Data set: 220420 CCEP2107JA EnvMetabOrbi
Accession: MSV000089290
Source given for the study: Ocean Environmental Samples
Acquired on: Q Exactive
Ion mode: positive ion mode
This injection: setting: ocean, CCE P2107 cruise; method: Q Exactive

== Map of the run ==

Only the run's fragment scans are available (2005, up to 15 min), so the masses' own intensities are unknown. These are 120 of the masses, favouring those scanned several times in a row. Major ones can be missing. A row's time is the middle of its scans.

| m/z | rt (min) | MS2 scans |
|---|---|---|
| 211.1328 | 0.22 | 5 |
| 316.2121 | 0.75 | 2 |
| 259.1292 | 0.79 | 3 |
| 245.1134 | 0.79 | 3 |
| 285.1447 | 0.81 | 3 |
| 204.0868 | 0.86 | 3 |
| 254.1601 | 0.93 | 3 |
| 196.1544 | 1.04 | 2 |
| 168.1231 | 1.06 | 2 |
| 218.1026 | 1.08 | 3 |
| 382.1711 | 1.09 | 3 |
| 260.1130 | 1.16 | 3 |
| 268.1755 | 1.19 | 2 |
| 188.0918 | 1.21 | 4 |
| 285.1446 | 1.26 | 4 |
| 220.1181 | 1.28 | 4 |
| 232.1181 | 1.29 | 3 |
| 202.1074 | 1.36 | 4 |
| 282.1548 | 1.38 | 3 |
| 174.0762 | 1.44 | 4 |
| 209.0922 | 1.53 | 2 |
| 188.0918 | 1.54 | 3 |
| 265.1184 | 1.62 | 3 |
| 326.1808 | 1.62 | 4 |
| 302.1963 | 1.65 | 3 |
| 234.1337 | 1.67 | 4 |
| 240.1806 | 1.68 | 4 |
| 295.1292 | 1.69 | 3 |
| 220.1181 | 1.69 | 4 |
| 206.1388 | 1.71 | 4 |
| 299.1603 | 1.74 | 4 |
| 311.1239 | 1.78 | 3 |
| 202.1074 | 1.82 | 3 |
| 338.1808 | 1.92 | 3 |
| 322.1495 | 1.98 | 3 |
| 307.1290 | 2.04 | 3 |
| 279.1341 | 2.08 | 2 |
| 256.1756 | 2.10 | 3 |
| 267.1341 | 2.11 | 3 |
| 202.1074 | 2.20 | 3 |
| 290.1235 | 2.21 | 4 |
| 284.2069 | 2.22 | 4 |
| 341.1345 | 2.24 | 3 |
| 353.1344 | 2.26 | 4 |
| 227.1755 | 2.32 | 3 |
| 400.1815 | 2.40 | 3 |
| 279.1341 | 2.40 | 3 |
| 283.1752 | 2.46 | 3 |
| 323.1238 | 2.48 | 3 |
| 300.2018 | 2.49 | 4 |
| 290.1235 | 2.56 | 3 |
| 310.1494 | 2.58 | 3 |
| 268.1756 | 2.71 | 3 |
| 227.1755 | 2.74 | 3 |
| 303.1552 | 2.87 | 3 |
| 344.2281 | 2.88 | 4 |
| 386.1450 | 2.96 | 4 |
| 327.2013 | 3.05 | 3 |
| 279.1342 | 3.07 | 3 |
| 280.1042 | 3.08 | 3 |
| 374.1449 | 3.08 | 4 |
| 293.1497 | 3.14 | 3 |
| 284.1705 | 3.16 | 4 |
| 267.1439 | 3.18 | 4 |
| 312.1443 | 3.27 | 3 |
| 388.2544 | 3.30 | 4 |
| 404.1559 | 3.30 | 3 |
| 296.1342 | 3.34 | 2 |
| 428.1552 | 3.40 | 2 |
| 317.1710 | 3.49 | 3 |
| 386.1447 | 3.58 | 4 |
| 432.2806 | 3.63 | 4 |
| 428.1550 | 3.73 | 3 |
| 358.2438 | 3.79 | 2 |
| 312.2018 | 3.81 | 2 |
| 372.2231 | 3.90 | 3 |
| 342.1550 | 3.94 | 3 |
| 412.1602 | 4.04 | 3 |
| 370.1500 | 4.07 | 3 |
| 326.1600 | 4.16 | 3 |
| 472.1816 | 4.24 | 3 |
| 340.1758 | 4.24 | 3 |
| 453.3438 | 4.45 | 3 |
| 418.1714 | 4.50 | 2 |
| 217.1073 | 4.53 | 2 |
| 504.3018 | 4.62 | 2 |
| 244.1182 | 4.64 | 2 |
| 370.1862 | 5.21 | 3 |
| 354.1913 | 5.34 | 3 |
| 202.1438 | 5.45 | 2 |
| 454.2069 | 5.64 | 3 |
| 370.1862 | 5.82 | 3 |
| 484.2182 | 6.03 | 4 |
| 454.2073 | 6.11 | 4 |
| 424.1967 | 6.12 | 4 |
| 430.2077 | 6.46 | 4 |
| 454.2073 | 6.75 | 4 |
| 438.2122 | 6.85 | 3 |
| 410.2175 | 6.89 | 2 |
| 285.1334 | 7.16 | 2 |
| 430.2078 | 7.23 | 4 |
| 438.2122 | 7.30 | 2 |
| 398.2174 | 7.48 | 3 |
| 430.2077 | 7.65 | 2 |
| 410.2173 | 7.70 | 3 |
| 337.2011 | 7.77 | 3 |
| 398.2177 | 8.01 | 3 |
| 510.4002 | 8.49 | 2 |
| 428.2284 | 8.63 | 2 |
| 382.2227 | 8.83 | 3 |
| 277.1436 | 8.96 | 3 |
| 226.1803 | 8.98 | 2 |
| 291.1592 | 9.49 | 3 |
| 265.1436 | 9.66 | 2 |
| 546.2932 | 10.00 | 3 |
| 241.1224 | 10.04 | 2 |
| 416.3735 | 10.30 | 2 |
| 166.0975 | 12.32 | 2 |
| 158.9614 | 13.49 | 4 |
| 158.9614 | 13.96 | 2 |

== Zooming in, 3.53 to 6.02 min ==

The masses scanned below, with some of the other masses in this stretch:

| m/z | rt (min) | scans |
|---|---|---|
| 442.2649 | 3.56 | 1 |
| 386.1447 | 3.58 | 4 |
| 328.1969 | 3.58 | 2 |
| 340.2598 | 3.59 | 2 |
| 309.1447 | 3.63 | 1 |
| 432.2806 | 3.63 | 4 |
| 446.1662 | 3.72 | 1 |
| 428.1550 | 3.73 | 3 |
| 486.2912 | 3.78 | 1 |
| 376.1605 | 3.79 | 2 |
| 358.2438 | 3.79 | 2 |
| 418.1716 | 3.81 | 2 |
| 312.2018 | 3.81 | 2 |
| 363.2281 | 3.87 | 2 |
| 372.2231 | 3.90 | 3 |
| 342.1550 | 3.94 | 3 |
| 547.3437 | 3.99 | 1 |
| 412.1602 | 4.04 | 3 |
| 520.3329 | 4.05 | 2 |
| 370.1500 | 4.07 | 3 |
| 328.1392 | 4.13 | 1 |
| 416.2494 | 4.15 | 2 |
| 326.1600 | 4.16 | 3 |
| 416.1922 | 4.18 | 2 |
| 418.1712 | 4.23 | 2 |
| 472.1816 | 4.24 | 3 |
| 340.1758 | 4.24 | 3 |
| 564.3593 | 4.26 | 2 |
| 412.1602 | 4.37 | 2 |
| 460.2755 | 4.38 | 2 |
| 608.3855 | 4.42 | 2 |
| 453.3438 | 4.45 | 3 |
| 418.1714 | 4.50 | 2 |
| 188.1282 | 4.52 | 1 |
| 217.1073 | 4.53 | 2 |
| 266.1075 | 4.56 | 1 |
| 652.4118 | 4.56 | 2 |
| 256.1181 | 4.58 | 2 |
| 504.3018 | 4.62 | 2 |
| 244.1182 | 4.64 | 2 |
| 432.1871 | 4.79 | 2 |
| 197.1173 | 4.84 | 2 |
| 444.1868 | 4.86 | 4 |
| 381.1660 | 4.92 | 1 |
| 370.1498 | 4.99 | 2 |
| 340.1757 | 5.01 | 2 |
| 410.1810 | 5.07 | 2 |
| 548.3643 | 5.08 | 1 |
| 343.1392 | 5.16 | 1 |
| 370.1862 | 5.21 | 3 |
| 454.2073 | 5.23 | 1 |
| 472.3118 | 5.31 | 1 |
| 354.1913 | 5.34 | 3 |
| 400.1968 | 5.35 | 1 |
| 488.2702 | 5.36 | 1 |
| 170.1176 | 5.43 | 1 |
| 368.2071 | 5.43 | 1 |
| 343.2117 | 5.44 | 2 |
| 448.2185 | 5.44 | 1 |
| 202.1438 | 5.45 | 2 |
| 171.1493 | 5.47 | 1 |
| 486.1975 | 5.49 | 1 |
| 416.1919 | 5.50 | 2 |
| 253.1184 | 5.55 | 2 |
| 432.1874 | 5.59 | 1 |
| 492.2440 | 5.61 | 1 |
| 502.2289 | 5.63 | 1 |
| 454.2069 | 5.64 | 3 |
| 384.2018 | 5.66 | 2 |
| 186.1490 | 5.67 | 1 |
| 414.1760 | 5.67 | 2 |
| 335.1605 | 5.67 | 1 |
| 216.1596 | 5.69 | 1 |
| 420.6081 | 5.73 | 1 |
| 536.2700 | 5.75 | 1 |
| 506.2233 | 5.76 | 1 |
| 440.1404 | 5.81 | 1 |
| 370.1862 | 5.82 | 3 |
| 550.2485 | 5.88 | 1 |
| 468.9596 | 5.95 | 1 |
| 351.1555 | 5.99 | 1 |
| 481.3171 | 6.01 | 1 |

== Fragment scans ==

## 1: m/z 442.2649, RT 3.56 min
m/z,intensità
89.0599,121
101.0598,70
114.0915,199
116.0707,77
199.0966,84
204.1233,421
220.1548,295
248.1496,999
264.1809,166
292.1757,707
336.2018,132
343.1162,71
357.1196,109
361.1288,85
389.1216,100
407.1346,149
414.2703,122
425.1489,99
Neutral losses: CO to 414.2703. Formula candidates: C19H40NO10+, score 0.90. If C19H40NO10+: fragments: 414.2703 C18H40NO9+, 336.2018 C15H30NO7+, 292.1757 C13H26NO6+, 264.1809 C12H26NO5+, 248.1496 C11H22NO5+, 220.1548 C10H22NO4+, 204.1233 C9H18NO4+, 199.0966 C10H15O4+, 101.0598 C5H9O2+, 89.0599 C4H9O2+.

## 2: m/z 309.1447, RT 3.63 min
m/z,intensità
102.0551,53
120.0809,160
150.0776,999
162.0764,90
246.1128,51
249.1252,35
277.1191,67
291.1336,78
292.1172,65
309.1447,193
Best ion formula, uncertain: C15H21N2O5+.

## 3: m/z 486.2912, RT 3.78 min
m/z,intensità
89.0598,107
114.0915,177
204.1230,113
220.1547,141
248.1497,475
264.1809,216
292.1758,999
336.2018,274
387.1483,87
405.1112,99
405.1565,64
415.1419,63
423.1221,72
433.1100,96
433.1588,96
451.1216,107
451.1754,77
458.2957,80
Best ion formula, uncertain: C21H44NO11+. Confidence 0.68.
Annotated peaks:
- 89.0598 C4H9O2+
- 114.0915 C6H12NO+
- 204.1230 C9H18NO4+
- 220.1547 C10H22NO4+
- 248.1497 C11H22NO5+
- 264.1809 C12H26NO5+
- 292.1758 C13H26NO6+
- 336.2018 C15H30NO7+
- 458.2957 C20H44NO10+ (CO lost)
Chance of each structure for C21H43NO11 [M+H]+:
- O=CN(CCOCCOCCOCCOCCO)CCOCCOCCOCCOCCO (in silico) 0.10
- O=CN(CCOCCOCCOCCO)CCOCCOCCOCCOCCOCCO (in silico) 0.03
- something else 0.87

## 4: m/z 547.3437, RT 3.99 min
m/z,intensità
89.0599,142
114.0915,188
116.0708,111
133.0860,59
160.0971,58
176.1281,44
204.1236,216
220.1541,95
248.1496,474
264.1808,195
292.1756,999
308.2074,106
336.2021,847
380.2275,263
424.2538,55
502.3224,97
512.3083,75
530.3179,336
Ion C23H51N2O12+, likely [M+NH4]+ of C23H47NO12; structure open. Confidence 0.75.
Annotated peaks:
- 89.0599 C4H9O2+
- 114.0915 C6H12NO+
- 116.0708 C5H10NO2+
- 133.0860 C6H13O3+
- 160.0971 C7H14NO3+
- 176.1281 C8H18NO3+
- 204.1236 C9H18NO4+
- 220.1541 C10H22NO4+
- 248.1496 C11H22NO5+
- 264.1808 C12H26NO5+
- 292.1756 C13H26NO6+
- 308.2074 C14H30NO6+
- 502.3224 C22H48NO11+ (CH3NO lost)
- 512.3083 C23H46NO11+ (H2O + NH3 lost)
- 530.3179 C23H48NO12+ (NH3 lost)

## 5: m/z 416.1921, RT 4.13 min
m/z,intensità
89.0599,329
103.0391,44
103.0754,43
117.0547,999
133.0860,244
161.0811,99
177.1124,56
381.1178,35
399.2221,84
Best ion formula, uncertain: C19H30NO9+. Confidence 0.56.
Annotated peaks:
- 89.0599 C4H9O2+
- 103.0391 C4H7O3+
- 103.0754 C5H11O2+
- 117.0547 C5H9O3+
- 133.0860 C6H13O3+
- 161.0811 C7H13O4+
- 177.1124 C8H17O4+
Chance of each structure for C19H26O9 [M+NH4]+:
- COC(=O)COCCOCCOCCOCCOC(=O)C(=O)c1ccccc1 0.31
- something else 0.69

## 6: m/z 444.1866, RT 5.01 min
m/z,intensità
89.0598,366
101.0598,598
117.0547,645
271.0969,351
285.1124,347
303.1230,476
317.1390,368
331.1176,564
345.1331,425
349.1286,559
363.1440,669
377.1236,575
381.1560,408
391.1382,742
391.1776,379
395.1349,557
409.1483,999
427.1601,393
Ion C20H30NO10+, likely [M+NH4]+ of C20H26O10; structure open. Confidence 0.97.
Annotated peaks:
- 89.0598 C4H9O2+
- 101.0598 C5H9O2+
- 117.0547 C5H9O3+
- 285.1124 C17H17O4+
- 303.1230 C17H19O5+
- 317.1390 C18H21O5+
- 331.1176 C18H19O6+
- 345.1331 C19H21O6+
- 349.1286 C18H21O7+
- 363.1440 C19H23O7+
- 377.1236 C19H21O8+
- 381.1560 C19H25O8+ (CH5NO2 lost)
- 391.1382 C20H23O8+ (2 H2O + NH3 lost)
- 395.1349 C19H23O9+
- 427.1601 C20H27O10+ (NH3 lost)

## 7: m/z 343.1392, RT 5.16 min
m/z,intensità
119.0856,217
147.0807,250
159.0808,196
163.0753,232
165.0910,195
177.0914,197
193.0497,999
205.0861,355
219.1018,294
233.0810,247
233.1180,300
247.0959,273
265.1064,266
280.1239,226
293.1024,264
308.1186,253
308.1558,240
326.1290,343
Best ion formula, uncertain: C16H23O8+. Confidence 0.81.
Annotated peaks:
- 119.0856 C9H11+
- 147.0807 C10H11O+
- 159.0808 C11H11O+
- 163.0753 C10H11O2+
- 165.0910 C10H13O2+
- 177.0914 C11H13O2+
- 193.0497 C10H9O4+
- 205.0861 C12H13O3+
- 219.1018 C13H15O3+
- 233.0810 C13H13O4+
- 233.1180 C14H17O3+
- 247.0959 C14H15O4+
- 265.1064 C14H17O5+ (C2H6O3 lost)
- 293.1024 C15H17O6+
Chance of each structure for C16H22O8 [M+H]+:
- CCC1=CC(C(=O)O)C(C(=O)O)CC1C(CC(=O)OC)C(=O)OC 0.12
- CCC1=CC(C(CC(=O)OC)C(=O)OC)CC(C(=O)O)C1C(=O)O 0.06
- COC(=O)CC(C(=O)OC)C1(C)CC(C(=O)O)C(C(=O)O)C=C1C 0.04
- something else 0.78

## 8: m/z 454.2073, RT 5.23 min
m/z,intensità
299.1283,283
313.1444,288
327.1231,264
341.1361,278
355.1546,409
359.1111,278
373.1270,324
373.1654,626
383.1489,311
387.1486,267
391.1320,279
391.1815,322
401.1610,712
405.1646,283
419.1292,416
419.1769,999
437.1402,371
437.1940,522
Best ion formula, uncertain: C22H32NO9+. This spectrum alone may not be enough to confirm it.

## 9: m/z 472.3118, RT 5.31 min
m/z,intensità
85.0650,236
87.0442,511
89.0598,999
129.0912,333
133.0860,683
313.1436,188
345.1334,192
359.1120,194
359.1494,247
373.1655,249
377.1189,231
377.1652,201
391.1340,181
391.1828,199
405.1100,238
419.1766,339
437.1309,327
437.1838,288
By mass alone: 133.0860 C6H13O3+, 129.0912 C7H13O2+, 89.0598 C4H9O2+, 87.0442 C4H7O2+, 85.0650 C5H9O+. Often a marker: 133.0860 (polyethylene glycol unit), 89.0598 (polyethylene glycol unit); isomers are possible.

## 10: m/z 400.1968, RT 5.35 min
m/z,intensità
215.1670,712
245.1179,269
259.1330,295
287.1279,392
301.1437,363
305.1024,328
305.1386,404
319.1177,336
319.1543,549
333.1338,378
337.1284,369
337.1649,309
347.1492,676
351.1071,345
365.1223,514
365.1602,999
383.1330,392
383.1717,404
Composition C19H30NO8+; not identified further. A better scan would help confirm this. Confidence 0.97.
Annotated peaks:
- 215.1670 C15H21N+•
- 259.1330 C16H19O3+
- 287.1279 C17H19O4+
- 301.1437 C18H21O4+
- 305.1024 C16H17O6+
- 305.1386 C17H21O5+
- 319.1177 C17H19O6+
- 319.1543 C18H23O5+
- 333.1338 C18H21O6+
- 337.1284 C17H21O7+
- 337.1649 C18H25O6+ (CH5NO2 lost)
- 347.1492 C19H23O6+ (2 H2O + NH3 lost)
- 365.1602 C19H25O7+ (H2O + NH3 lost)
- 383.1717 C19H27O8+ (NH3 lost)

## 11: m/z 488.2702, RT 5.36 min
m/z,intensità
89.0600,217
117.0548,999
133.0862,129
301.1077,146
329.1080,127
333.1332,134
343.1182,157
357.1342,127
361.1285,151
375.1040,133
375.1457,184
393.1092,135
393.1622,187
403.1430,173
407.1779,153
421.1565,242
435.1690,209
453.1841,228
[M+NH4]+ of C20H38O12; best candidate, uncertain: O=C(O)CCOCCOCCOCCOCCOCCOCCOCCOCCC(=O)O. Some main peaks are unassigned, so the spectrum may be mixed.

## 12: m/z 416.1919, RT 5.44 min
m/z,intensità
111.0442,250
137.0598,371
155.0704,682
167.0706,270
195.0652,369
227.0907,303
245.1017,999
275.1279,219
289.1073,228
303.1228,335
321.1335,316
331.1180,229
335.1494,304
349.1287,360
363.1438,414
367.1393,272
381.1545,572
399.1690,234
Ion C19H30NO9+, likely [M+NH4]+ of C19H26O9; structure open. Confidence 0.89.
Annotated peaks:
- 111.0442 C6H7O2+
- 137.0598 C8H9O2+
- 155.0704 C8H11O3+
- 167.0706 C9H11O3+
- 195.0652 C10H11O4+
- 227.0907 C11H15O5+
- 245.1017 C11H17O6+
- 275.1279 C16H19O4+
- 289.1073 C16H17O5+
- 303.1228 C17H19O5+
- 321.1335 C17H21O6+
- 331.1180 C18H19O6+
- 335.1494 C18H23O6+
- 349.1287 C18H21O7+
- 363.1438 C19H23O7+ (2 H2O + NH3 lost)
- 367.1393 C18H23O8+
- 381.1545 C19H25O8+ (H2O + NH3 lost)

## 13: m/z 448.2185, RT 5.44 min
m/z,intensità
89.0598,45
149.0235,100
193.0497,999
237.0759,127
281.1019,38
[M+NH4]+ of C20H30O10; a weak lead is O=C(OCCOCCOCCO)c1ccc(C(=O)OCCOCCOCCO)cc1 or something close to it. Confidence 0.51. Class: Benzene and substituted derivatives.
Annotated peaks:
- 89.0598 C4H9O2+
- 149.0235 C8H5O3+
- 193.0497 C10H9O4+
- 237.0759 C12H13O5+
Chance of each structure for C20H30O10 [M+NH4]+:
- O=C(OCCOCCOCCO)c1ccc(C(=O)OCCOCCOCCO)cc1 0.18
- O=C(OCCOCCOCCO)c1ccccc1C(=O)OCCOCCOCCO 0.15
- something else 0.67

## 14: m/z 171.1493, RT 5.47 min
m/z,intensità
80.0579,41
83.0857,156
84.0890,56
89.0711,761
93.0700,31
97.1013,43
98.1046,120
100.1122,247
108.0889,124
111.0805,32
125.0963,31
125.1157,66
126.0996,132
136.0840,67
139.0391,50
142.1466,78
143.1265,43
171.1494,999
Ion C9H19N2O+, likely [M+H]+ of C9H18N2O; structure open. Confidence 0.90.
Annotated peaks:
- 83.0857 C6H11+ (C3H8N2O lost)
- 89.0711 C3H9N2O+ (C6H10 lost)
- 93.0700 C7H9+
- 97.1013 C7H13+ (C2H6N2O lost)
- 100.1122 C6H14N+ (C3H5NO lost)
- 111.0805 C7H11O+ (C2H8N2 lost)
- 125.0963 C8H13O+ (CH6N2 lost)
- 171.1494 C9H19N2O+ precursor

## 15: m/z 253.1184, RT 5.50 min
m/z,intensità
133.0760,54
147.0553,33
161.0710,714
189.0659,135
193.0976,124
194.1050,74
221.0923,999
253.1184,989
Ion C12H17N2O4+, likely [M+H]+ of C12H16N2O4; structure open. Confidence 0.98.
Annotated peaks:
- 133.0760 C8H9N2+
- 161.0710 C9H9N2O+ (C3H8O3 lost)
- 189.0659 C10H9N2O2+
- 193.0976 C10H13N2O2+ (C2H4O2 lost)
- 221.0923 C11H13N2O3+ (CH4O lost)
- 253.1184 C12H17N2O4+ precursor
Chance of each structure for C12H16N2O4 [M+H]+:
- methyl 3-[5-(3-methoxy-3-oxopropyl)pyrazin-2-yl]propanoate, COC(=O)CCc1cnc(CCC(=O)OC)cn1 0.11
- something else 0.89

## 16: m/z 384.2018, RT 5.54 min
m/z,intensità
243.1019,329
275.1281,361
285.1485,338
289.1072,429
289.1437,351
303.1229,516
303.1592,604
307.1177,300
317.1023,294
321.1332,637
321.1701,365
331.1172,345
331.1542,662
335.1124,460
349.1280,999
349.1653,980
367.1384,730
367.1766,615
Ion C19H30NO7+, likely [M+NH4]+ of C19H26O7; structure open. Confidence 0.99.
Annotated peaks:
- 275.1281 C16H19O4+
- 285.1485 C18H21O3+
- 289.1072 C16H17O5+
- 289.1437 C17H21O4+
- 303.1229 C17H19O5+
- 303.1592 C18H23O4+
- 307.1177 C16H19O6+
- 321.1332 C17H21O6+
- 321.1701 C18H25O5+ (CH5NO2 lost)
- 331.1542 C19H23O5+ (2 H2O + NH3 lost)
- 349.1653 C19H25O6+ (H2O + NH3 lost)
- 367.1766 C19H27O7+ (NH3 lost)

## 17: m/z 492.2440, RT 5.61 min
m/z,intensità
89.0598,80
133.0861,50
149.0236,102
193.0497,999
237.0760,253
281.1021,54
Ion C22H38NO11+, likely [M+NH4]+ of C22H34O11; structure open. Confidence 0.96. Class: Benzene and substituted derivatives.
Annotated peaks:
- 89.0598 C4H9O2+
- 133.0861 C6H13O3+
- 149.0236 C8H5O3+
- 193.0497 C10H9O4+
- 237.0760 C12H13O5+

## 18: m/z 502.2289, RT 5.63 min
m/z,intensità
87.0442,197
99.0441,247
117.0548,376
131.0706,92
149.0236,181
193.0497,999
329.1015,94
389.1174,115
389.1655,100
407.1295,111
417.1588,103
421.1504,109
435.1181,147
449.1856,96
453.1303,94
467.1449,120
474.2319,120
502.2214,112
Best ion formula, uncertain: C23H36NO11+. Confidence 0.79.
Annotated peaks:
- 87.0442 C4H7O2+
- 99.0441 C5H7O2+
- 117.0548 C5H9O3+
- 131.0706 C6H11O3+
- 149.0236 C8H5O3+
- 193.0497 C10H9O4+
- 421.1504 C21H25O9+

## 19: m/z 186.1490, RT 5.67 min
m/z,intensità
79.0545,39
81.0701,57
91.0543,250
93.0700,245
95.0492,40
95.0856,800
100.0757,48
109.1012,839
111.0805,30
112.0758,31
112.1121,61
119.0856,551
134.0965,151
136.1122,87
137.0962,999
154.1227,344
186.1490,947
Composition C10H20NO2+; not identified further. Confidence 1.00.
Annotated peaks:
- 81.0701 C6H9+
- 91.0543 C7H7+
- 93.0700 C7H9+
- 95.0492 C6H7O+
- 95.0856 C7H11+ (C3H9NO2 lost)
- 100.0757 C5H10NO+ (C5H10O lost)
- 109.1012 C8H13+ (C2H7NO2 lost)
- 112.1121 C7H14N+ (C3H6O2 lost)
- 119.0856 C9H11+
- 134.0965 C9H12N+
- 136.1122 C9H14N+
- 137.0962 C9H13O+
- 154.1227 C9H16NO+ (CH4O lost)
- 186.1490 C10H20NO2+ precursor

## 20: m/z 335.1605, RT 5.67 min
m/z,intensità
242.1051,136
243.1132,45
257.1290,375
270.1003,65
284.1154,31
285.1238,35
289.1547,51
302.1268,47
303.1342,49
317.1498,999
Ion C17H23N2O5+, likely [M+H]+ of C17H22N2O5; structure open. Confidence 0.92.
Annotated peaks:
- 242.1051 C14H14N2O2+•
- 243.1132 C14H15N2O2+ (C3H8O3 lost)
- 257.1290 C15H17N2O2+ (C2H6O3 lost)
- 289.1547 C16H21N2O3+ (CH2O2 lost)
- 303.1342 C16H19N2O4+ (CH4O lost)
- 317.1498 C17H21N2O4+ (H2O lost)

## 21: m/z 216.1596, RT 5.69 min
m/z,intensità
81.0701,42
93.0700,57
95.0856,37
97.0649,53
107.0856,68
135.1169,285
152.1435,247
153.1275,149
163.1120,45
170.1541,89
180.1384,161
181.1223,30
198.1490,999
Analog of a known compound (CCCC(C)CC(CN)CC(=O)O); mass difference +27.9949, +CO. That gives C11H21NO3 ([M+H]+). The scaffold is a hypothesis.
Annotated peaks:
- 81.0701 C6H9+
- 93.0700 C7H9+
- 95.0856 C7H11+
- 97.0649 C6H9O+
- 107.0856 C8H11+
- 135.1169 C10H15+
- 152.1435 C10H18N+ (CH2O2 + H2O lost)
- 153.1275 C10H17O+ (CH5NO2 lost)
- 163.1120 C11H15O+ (2 H2O + NH3 lost)
- 170.1541 C10H20NO+ (CH2O2 lost)
- 180.1384 C11H18NO+ (2 H2O lost)
- 181.1223 C11H17O2+ (H2O + NH3 lost)
- 198.1490 C11H20NO2+ (H2O lost)

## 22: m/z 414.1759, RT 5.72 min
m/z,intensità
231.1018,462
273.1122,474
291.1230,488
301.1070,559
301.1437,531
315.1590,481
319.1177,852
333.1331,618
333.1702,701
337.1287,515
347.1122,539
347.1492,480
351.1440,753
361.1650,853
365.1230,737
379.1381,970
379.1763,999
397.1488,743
Ion C19H28NO9+, likely [M+NH4]+ of C19H24O9; structure open. Confidence 1.00.
Annotated peaks:
- 231.1018 C14H15O3+
- 273.1122 C16H17O4+
- 291.1230 C16H19O5+
- 301.1070 C17H17O5+
- 301.1437 C18H21O4+
- 319.1177 C17H19O6+
- 333.1331 C18H21O6+
- 337.1287 C17H21O7+ (C2H7NO2 lost)
- 347.1122 C18H19O7+
- 351.1440 C18H23O7+ (CH5NO2 lost)
- 365.1230 C18H21O8+
- 379.1381 C19H23O8+ (H2O + NH3 lost)
- 397.1488 C19H25O9+ (NH3 lost)

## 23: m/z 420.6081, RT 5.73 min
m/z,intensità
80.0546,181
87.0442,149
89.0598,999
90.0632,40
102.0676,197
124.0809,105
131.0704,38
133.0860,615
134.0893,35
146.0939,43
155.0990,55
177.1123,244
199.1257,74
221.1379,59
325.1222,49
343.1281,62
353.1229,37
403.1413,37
By mass alone: 133.0860 C6H13O3+, 89.0598 C4H9O2+, 87.0442 C4H7O2+. Often a marker: 133.0860 (polyethylene glycol unit), 89.0598 (polyethylene glycol unit); isomers are possible.

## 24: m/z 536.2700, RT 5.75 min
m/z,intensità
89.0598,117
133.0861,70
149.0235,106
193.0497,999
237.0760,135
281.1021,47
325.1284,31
Ion C24H42NO12+, likely [M+NH4]+ of C24H38O12; structure open. Confidence 0.97. Class: Benzene and substituted derivatives.
Annotated peaks:
- 89.0598 C4H9O2+
- 133.0861 C6H13O3+
- 149.0235 C8H5O3+
- 193.0497 C10H9O4+
- 237.0760 C12H13O5+
- 281.1021 C14H17O6+
Chance of each structure for C24H38O12 [M+NH4]+:
- O=C(OCCOCCOCCOCCO)c1ccc(C(=O)OCCOCCOCCOCCO)cc1 0.49
- O=C(OCCOCCOCCOCCO)c1ccccc1C(=O)OCCOCCOCCOCCO 0.11
- something else 0.40

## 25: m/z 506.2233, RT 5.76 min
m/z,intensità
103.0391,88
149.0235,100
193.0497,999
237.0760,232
Ion C22H36NO12+, likely [M+NH4]+ of C22H32O12; structure open. Confidence 0.92. Class: Benzene and substituted derivatives.
Annotated peaks:
- 103.0391 C4H7O3+
- 149.0235 C8H5O3+
- 193.0497 C10H9O4+
- 237.0760 C12H13O5+

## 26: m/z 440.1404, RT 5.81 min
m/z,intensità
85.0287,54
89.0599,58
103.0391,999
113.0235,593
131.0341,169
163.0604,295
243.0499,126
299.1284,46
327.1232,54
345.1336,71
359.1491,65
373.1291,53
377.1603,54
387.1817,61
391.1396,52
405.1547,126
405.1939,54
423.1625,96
Ion C16H26NO13+, likely [M+NH4]+ of C16H22O13; structure open. Confidence 0.89.
Annotated peaks:
- 85.0287 C4H5O2+
- 89.0599 C4H9O2+
- 103.0391 C4H7O3+
- 113.0235 C5H5O3+
- 131.0341 C5H7O4+
- 163.0604 C6H11O5+
- 243.0499 C10H11O7+

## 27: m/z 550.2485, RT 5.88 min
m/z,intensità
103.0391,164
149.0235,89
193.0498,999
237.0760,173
Ion C24H40NO13+, likely [M+NH4]+ of C24H36O13; structure open. Confidence 0.92. Class: Benzene and substituted derivatives.
Annotated peaks:
- 103.0391 C4H7O3+
- 149.0235 C8H5O3+
- 193.0498 C10H9O4+
- 237.0760 C12H13O5+

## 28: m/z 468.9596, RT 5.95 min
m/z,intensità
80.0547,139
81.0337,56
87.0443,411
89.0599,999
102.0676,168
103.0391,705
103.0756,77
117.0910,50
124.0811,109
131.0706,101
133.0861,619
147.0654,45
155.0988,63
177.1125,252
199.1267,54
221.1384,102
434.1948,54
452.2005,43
By mass alone: 133.0861 C6H13O3+, 131.0706 C6H11O3+, 117.0910 C6H13O2+, 103.0756 C5H11O2+, 103.0391 C4H7O3+, 89.0599 C4H9O2+, 87.0443 C4H7O2+, 81.0337 C5H5O+. Often a marker: 133.0861 (polyethylene glycol unit), 89.0599 (polyethylene glycol unit); isomers are possible.

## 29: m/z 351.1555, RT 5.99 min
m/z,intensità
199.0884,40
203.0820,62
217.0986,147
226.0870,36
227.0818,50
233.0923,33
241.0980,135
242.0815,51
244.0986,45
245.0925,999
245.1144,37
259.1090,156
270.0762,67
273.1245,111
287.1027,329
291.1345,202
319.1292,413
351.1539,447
Composition C17H23N2O6+; not identified further. Confidence 0.98.
Annotated peaks:
- 203.0820 C11H11N2O2+
- 241.0980 C14H13N2O2+
- 242.0815 C14H12NO3+
- 245.0925 C13H13N2O3+
- 259.1090 C14H15N2O3+ (C3H8O3 lost)
- 270.0762 C15H12NO4+
- 273.1245 C15H17N2O3+ (C2H6O3 lost)
- 287.1027 C15H15N2O4+
- 291.1345 C15H19N2O4+ (C2H4O2 lost)
- 319.1292 C16H19N2O5+ (CH4O lost)
- 351.1539 C17H23N2O6+ precursor

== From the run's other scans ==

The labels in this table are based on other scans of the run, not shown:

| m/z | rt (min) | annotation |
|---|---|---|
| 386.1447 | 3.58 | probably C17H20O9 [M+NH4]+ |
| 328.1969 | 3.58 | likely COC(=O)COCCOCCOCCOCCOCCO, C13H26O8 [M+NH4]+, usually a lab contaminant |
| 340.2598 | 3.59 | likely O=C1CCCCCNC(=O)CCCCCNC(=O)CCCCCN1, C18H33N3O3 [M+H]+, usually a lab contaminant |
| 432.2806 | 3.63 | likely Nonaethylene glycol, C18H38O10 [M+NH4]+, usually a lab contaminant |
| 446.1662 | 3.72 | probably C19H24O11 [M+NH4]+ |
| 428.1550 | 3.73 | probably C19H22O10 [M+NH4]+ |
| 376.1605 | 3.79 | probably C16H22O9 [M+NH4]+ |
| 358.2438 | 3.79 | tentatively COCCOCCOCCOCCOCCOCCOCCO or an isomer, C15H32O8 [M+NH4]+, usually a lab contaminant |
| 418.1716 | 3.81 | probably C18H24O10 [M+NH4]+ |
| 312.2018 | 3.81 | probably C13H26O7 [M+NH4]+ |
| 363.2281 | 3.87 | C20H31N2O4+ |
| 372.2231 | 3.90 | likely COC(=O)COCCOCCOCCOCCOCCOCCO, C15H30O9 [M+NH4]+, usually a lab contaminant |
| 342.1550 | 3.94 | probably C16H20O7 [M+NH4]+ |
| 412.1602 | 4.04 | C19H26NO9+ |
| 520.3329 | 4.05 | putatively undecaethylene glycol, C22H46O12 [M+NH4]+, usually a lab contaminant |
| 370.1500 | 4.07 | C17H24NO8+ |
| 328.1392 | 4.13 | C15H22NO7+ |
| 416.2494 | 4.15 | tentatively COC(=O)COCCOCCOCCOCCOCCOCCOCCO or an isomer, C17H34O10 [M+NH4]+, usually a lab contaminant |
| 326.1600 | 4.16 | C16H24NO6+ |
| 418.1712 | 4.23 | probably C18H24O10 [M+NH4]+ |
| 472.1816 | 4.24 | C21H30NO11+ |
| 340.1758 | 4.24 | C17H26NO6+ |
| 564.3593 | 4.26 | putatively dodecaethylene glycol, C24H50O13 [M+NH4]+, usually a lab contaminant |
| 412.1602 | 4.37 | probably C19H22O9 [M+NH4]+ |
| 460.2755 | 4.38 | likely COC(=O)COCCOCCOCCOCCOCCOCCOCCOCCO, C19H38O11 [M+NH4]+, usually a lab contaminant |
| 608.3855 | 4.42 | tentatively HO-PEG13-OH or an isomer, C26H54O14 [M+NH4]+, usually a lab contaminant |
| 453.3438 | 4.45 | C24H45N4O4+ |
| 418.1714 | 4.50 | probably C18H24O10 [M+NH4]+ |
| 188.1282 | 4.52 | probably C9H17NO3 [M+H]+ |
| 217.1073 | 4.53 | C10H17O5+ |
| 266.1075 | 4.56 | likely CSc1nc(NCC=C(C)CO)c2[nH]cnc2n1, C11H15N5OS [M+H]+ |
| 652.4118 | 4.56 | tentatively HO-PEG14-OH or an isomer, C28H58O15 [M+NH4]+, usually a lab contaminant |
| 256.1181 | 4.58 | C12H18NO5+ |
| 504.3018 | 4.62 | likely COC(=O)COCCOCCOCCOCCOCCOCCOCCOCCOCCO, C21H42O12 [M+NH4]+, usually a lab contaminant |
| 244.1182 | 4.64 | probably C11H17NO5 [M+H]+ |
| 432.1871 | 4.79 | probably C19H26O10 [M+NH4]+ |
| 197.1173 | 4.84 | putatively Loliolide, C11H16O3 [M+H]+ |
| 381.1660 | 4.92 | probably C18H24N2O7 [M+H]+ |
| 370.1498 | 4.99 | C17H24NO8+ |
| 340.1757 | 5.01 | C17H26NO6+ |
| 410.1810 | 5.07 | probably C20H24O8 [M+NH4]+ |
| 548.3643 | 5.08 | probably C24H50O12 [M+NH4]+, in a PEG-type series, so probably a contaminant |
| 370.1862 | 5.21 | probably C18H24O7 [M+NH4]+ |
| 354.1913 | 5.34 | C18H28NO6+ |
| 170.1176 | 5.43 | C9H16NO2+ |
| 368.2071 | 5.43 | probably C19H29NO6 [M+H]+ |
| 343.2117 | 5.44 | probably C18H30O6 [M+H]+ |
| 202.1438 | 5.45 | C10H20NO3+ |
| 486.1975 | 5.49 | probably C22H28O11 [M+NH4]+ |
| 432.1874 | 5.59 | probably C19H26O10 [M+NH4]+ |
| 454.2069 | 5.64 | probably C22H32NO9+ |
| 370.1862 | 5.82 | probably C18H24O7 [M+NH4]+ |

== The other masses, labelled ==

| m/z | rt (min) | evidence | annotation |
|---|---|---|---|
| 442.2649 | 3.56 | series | likely a PEG-type polymer or detergent, one of a series 44.026 Da apart in neutral mass |
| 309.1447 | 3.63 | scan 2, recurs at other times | tentatively C15H21N2O5+ (perhaps background, or a peak's tail) |
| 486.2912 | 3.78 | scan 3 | tentatively C21H44NO11+, in a PEG-type series, so probably a contaminant |
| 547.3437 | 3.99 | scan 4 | probably C23H47NO12 [M+NH4]+ |
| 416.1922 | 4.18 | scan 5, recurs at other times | tentatively C19H30NO9+ (perhaps background, or a peak's tail) |
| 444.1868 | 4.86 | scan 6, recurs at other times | probably C20H26O10 [M+NH4]+ (perhaps background, or a peak's tail) |
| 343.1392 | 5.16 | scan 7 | tentatively C16H23O8+ |
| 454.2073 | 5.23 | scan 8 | tentatively C22H32NO9+ |
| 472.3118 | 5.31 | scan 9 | unknown |
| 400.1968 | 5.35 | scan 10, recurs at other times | probably C19H30NO8+ (perhaps background, or a peak's tail) |
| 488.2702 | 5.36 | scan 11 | tentatively O=C(O)CCOCCOCCOCCOCCOCCOCCOCCOCCC(=O)O, C20H38O12 [M+NH4]+ (the spectrum may be mixed), usually a lab contaminant |
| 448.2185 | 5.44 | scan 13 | tentatively O=C(OCCOCCOCCO)c1ccc(C(=O)OCCOCCOCCO)cc1 or an isomer, C20H30O10 [M+NH4]+, usually a lab contaminant |
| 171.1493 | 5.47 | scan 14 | probably C9H18N2O [M+H]+ |
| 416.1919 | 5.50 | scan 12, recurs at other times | probably C19H26O9 [M+NH4]+ (perhaps background, or a peak's tail) |
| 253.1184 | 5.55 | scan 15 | probably C12H16N2O4 [M+H]+ |
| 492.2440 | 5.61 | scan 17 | probably C22H34O11 [M+NH4]+ |
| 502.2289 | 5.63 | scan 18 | tentatively C23H36NO11+ |
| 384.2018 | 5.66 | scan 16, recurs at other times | probably C19H26O7 [M+NH4]+ (perhaps background, or a peak's tail) |
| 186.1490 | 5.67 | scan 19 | C10H20NO2+ |
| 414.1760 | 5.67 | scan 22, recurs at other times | probably C19H24O9 [M+NH4]+ (perhaps background, or a peak's tail) |
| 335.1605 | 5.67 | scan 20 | probably C17H22N2O5 [M+H]+ |
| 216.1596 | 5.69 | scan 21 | probably C11H21NO3 [M+H]+ |
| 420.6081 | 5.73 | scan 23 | unknown |
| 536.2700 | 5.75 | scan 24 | probably C24H38O12 [M+NH4]+ |
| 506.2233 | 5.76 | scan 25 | probably C22H32O12 [M+NH4]+ |
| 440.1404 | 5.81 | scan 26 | probably C16H22O13 [M+NH4]+ |
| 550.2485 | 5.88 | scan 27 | probably C24H36O13 [M+NH4]+ |
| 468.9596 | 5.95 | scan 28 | unknown |
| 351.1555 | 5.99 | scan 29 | C17H23N2O6+ |
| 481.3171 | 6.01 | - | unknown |